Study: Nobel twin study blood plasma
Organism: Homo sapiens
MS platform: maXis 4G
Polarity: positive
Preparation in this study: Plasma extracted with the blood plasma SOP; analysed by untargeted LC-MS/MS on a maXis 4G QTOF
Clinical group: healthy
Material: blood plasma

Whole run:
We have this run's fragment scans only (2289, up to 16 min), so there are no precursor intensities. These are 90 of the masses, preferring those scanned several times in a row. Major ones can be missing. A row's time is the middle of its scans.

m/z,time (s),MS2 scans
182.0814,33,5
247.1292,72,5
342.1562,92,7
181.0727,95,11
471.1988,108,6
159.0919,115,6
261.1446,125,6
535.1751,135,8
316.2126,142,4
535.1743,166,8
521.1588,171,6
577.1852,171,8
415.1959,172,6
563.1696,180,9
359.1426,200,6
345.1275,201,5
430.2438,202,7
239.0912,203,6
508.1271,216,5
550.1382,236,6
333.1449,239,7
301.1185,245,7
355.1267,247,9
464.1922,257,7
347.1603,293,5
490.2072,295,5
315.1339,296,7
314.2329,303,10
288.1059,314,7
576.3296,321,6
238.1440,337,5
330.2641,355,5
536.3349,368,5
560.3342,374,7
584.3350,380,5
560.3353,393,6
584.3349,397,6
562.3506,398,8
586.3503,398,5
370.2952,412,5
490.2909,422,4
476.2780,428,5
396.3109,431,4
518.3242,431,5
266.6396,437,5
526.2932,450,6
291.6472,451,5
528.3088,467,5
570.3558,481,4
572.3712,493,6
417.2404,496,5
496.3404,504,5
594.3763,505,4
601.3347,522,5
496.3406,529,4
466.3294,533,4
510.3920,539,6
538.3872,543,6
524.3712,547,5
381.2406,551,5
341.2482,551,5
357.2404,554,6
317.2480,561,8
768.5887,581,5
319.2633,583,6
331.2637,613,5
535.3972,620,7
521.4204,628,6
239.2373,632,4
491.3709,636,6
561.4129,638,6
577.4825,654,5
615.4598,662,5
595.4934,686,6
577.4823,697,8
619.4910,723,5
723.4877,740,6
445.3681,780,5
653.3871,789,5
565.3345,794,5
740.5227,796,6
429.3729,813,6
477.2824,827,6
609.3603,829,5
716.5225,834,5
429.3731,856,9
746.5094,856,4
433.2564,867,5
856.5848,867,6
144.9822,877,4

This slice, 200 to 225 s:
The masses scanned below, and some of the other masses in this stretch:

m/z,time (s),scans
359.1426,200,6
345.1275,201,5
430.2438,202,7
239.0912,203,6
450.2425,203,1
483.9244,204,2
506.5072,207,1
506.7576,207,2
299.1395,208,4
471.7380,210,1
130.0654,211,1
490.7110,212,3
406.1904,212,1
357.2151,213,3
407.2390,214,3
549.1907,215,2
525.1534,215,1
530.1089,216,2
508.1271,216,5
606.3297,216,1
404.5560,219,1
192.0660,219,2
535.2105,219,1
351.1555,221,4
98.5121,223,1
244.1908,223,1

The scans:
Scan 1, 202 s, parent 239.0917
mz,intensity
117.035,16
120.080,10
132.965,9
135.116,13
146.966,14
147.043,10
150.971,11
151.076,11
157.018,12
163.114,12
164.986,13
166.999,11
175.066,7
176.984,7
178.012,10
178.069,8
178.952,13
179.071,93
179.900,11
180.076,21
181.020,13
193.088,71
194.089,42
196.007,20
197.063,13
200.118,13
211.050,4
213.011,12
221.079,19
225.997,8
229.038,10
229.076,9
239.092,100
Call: Losses from the precursor: C2H4O2 to 179.071. Formula: undetermined. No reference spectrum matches.

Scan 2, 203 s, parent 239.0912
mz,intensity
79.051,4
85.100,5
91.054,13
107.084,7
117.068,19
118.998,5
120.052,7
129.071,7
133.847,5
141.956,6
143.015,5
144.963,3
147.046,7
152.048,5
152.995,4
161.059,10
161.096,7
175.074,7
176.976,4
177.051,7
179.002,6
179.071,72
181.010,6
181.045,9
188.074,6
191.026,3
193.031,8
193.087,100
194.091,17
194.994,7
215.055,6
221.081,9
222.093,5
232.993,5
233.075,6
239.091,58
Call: C12H15O5+; most likely C12H14O5 as [M+H]+. No structure assigned.

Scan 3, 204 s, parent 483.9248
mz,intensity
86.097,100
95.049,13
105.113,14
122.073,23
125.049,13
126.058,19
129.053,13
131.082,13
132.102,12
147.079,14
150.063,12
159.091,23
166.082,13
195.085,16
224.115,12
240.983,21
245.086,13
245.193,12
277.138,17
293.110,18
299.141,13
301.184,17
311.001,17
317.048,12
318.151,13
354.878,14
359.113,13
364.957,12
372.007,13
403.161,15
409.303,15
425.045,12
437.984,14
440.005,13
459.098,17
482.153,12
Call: By mass alone: 159.091 C10H11N2+, 132.102 C6H14NO2+, 131.082 C5H11N2O2+, 105.113 C3H13N4+, 95.049 C6H7O+, 86.097 C5H12N+. Possible markers: 159.091 (tryptophan immonium), 86.097 (leucine or isoleucine immonium). Formula: undetermined. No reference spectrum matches.

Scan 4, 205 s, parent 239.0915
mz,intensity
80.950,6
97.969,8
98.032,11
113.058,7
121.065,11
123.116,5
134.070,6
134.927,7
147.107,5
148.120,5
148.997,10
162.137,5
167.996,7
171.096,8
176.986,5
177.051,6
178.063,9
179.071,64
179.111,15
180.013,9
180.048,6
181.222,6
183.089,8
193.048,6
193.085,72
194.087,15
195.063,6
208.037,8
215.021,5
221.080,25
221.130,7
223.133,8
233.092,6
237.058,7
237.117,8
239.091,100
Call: C12H15O5+; most likely C12H14O5 as [M+H]+. No structure assigned.
Ranked candidates for C12H14O5 [M+H]+:
3-(4-methoxyphenyl)pentanedioic acid, COc1ccc(C(CC(=O)O)CC(=O)O)cc1 (0.37)
O=CCC12CC(=O)OC(C=CC13OCCO3)C2 (0.04)
COc1cc(CCC(=O)O)cc2c1OCCO2 (0.03)
none of these (0.56)
Assigned peaks:
239.091 = C12H15O5+ precursor
221.080 = C12H13O4+ (loss of H2O)
193.085 = C11H13O3+ (loss of CH2O2)
179.071 = C10H11O3+ (loss of C2H4O2)
178.063 = C10H10O3+•
121.065 = C8H9O+

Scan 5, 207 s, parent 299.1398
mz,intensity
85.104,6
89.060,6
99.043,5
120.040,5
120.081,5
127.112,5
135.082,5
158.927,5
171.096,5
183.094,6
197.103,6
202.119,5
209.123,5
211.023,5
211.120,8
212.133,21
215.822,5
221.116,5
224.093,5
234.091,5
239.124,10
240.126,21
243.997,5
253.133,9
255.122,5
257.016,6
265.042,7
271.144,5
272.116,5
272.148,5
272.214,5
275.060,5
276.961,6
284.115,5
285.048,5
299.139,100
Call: The ion is C17H19N2O3+. A better scan would help confirm this.

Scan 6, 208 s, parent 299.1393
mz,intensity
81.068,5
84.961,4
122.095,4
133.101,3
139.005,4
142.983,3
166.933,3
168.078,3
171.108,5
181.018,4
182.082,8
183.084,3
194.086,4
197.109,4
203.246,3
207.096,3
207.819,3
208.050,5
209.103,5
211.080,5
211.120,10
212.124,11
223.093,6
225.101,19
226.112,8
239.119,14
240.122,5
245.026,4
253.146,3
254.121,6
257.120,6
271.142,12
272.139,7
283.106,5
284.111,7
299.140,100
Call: Tentative composition C17H19N2O3+.

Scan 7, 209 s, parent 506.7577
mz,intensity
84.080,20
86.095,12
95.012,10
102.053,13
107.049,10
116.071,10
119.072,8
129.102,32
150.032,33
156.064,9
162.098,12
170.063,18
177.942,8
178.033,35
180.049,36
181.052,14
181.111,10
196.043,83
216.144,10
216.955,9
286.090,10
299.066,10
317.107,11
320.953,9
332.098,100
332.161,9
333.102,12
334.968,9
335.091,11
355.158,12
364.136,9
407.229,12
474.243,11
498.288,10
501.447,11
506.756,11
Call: By mass alone: 129.102 C6H13N2O+, 116.071 C5H10NO2+, 107.049 C7H7O+, 95.012 C5H3O2+. Formula: undetermined. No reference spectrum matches.

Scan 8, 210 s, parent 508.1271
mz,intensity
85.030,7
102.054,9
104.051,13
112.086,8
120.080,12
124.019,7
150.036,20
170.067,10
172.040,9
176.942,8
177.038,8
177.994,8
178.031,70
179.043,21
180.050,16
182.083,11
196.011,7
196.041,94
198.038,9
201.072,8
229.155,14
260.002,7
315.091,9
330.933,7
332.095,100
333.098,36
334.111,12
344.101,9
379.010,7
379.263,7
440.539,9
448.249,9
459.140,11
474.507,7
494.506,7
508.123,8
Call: Losses from the precursor: C6H8O6 to 332.095. By mass alone: 120.080 C8H10N+. Formula: undetermined. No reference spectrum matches.

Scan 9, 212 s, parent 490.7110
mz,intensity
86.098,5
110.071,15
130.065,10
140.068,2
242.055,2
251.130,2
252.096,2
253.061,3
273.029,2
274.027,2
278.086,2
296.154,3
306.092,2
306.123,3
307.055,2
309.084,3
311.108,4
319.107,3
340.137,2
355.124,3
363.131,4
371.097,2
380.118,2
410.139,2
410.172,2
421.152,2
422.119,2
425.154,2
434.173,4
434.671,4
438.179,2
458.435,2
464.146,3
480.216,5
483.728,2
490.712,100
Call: By mass alone: 130.065 C9H8N+, 110.071 C5H8N3+. Possible markers: 130.065 (indole methylene), 110.071 (histidine immonium). Formula: undetermined. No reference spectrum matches.

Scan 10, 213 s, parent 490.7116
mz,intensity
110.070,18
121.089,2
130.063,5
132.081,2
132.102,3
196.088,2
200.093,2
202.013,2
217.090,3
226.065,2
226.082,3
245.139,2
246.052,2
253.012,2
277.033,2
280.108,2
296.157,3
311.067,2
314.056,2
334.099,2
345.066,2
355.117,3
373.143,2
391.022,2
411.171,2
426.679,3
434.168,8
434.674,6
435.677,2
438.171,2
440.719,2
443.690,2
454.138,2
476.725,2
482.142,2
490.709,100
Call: By mass alone: 132.102 C6H14NO2+, 132.081 C9H10N+. Formula: undetermined. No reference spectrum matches.

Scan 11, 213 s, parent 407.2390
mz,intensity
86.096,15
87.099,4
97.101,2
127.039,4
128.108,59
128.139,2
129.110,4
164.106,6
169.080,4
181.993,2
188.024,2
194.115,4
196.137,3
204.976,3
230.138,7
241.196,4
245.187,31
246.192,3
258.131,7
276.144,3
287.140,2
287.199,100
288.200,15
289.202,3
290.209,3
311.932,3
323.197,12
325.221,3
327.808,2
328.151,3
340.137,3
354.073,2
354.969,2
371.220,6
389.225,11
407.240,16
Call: Losses from the precursor: C6H10O5 to 245.187. By mass alone: 128.108 C7H14NO+, 86.096 C5H12N+. Possible markers: 86.096 (leucine or isoleucine immonium). Formula: undetermined. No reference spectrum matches.

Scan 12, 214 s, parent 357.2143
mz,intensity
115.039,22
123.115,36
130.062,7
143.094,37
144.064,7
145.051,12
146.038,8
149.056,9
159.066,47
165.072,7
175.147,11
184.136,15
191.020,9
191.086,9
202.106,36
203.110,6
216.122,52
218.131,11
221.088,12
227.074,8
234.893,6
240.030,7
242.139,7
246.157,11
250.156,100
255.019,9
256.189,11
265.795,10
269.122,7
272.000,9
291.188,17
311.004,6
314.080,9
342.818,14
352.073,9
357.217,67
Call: By mass alone: 145.051 C7H5N4+, 115.039 C5H7O3+. Formula: undetermined. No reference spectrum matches.

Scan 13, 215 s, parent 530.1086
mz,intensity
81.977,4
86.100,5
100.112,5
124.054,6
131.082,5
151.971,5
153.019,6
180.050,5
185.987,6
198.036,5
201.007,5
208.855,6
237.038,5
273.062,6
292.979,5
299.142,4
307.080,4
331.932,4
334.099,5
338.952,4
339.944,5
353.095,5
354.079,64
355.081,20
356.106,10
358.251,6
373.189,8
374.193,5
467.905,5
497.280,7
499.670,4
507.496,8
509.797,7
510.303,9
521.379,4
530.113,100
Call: By mass alone: 131.082 C5H11N2O2+, 100.112 C6H14N+. Formula: undetermined. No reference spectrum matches.

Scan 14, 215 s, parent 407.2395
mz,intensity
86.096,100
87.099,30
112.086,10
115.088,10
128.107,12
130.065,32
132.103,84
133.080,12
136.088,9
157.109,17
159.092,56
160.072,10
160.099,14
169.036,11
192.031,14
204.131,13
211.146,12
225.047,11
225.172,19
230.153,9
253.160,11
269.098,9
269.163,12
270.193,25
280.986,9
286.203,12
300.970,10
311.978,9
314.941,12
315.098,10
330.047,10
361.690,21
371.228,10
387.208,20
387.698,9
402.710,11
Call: By mass alone: 130.065 C9H8N+, 128.107 C7H14NO+, 86.096 C5H12N+. Possible markers: 130.065 (indole methylene), 86.096 (leucine or isoleucine immonium). Formula: undetermined. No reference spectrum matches.

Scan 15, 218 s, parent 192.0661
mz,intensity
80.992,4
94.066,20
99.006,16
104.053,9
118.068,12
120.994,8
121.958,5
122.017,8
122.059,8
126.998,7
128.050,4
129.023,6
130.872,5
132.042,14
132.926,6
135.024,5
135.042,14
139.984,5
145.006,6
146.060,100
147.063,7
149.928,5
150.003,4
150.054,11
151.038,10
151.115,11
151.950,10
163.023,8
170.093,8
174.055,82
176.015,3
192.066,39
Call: C10H10NO3+; most likely C10H9NO3 as [M+H]+. No structure assigned. A better scan would help confirm this.
Assigned peaks:
192.066 = C10H10NO3+ precursor
174.055 = C10H8NO2+ (loss of H2O)
150.054 = C8H8NO2+ (loss of C2H2O)
146.060 = C9H8NO+ (loss of CH2O2)
94.066 = C6H8N+ (loss of C4H2O3)

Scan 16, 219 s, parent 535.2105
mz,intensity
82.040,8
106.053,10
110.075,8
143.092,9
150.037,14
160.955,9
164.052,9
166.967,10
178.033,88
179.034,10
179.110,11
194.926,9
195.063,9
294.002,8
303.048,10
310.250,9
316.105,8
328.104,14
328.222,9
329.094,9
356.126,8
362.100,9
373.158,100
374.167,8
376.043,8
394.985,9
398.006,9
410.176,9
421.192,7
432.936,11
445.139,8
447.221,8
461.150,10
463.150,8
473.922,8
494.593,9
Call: Losses from the precursor: C6H10O5 to 373.158. By mass alone: 82.040 C3H4N3+. Formula: undetermined. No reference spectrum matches.

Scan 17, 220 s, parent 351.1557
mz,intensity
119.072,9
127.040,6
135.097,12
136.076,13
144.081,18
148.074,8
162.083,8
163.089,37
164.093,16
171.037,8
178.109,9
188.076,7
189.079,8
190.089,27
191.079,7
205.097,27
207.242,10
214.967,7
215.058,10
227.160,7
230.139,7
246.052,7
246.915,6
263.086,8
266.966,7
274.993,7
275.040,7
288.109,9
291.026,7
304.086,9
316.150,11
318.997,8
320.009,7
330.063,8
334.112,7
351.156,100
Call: Tentative composition C17H23N2O6+. A better scan would help confirm this.

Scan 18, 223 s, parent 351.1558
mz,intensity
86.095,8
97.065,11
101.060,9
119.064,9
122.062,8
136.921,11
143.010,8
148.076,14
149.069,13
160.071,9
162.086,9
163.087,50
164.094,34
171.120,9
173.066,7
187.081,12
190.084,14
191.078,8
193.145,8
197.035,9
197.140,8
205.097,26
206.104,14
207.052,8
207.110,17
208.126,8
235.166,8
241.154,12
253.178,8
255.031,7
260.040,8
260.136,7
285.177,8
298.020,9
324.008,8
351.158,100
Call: Losses from the precursor: H3PO4 to 253.178, C6H10O4 to 205.097, C8H13NO5 to 148.076. By mass alone: 101.060 C5H9O2+, 97.065 C6H9O+. Ranked ion formulas (unconfirmed): C17H23N2O6+ 0.13. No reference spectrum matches.

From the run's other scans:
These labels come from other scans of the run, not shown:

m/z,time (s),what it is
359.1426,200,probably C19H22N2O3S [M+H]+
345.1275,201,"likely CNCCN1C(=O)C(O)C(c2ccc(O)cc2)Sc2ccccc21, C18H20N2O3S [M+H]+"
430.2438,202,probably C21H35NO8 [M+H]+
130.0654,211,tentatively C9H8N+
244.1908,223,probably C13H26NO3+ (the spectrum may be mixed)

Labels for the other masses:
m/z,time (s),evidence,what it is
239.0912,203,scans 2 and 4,probably C12H14O5 [M+H]+
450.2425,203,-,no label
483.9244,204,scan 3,no label
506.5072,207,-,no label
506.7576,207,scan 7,no label
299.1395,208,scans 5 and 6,probably C17H19N2O3+
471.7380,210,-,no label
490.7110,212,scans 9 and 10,no label
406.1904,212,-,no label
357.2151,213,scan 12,no label
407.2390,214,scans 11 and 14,no label
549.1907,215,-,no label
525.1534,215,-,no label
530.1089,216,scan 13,no label
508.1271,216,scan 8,no label
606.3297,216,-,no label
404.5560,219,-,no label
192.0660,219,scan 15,probably C10H9NO3 [M+H]+
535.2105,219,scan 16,no label
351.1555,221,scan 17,tentatively C17H23N2O6+
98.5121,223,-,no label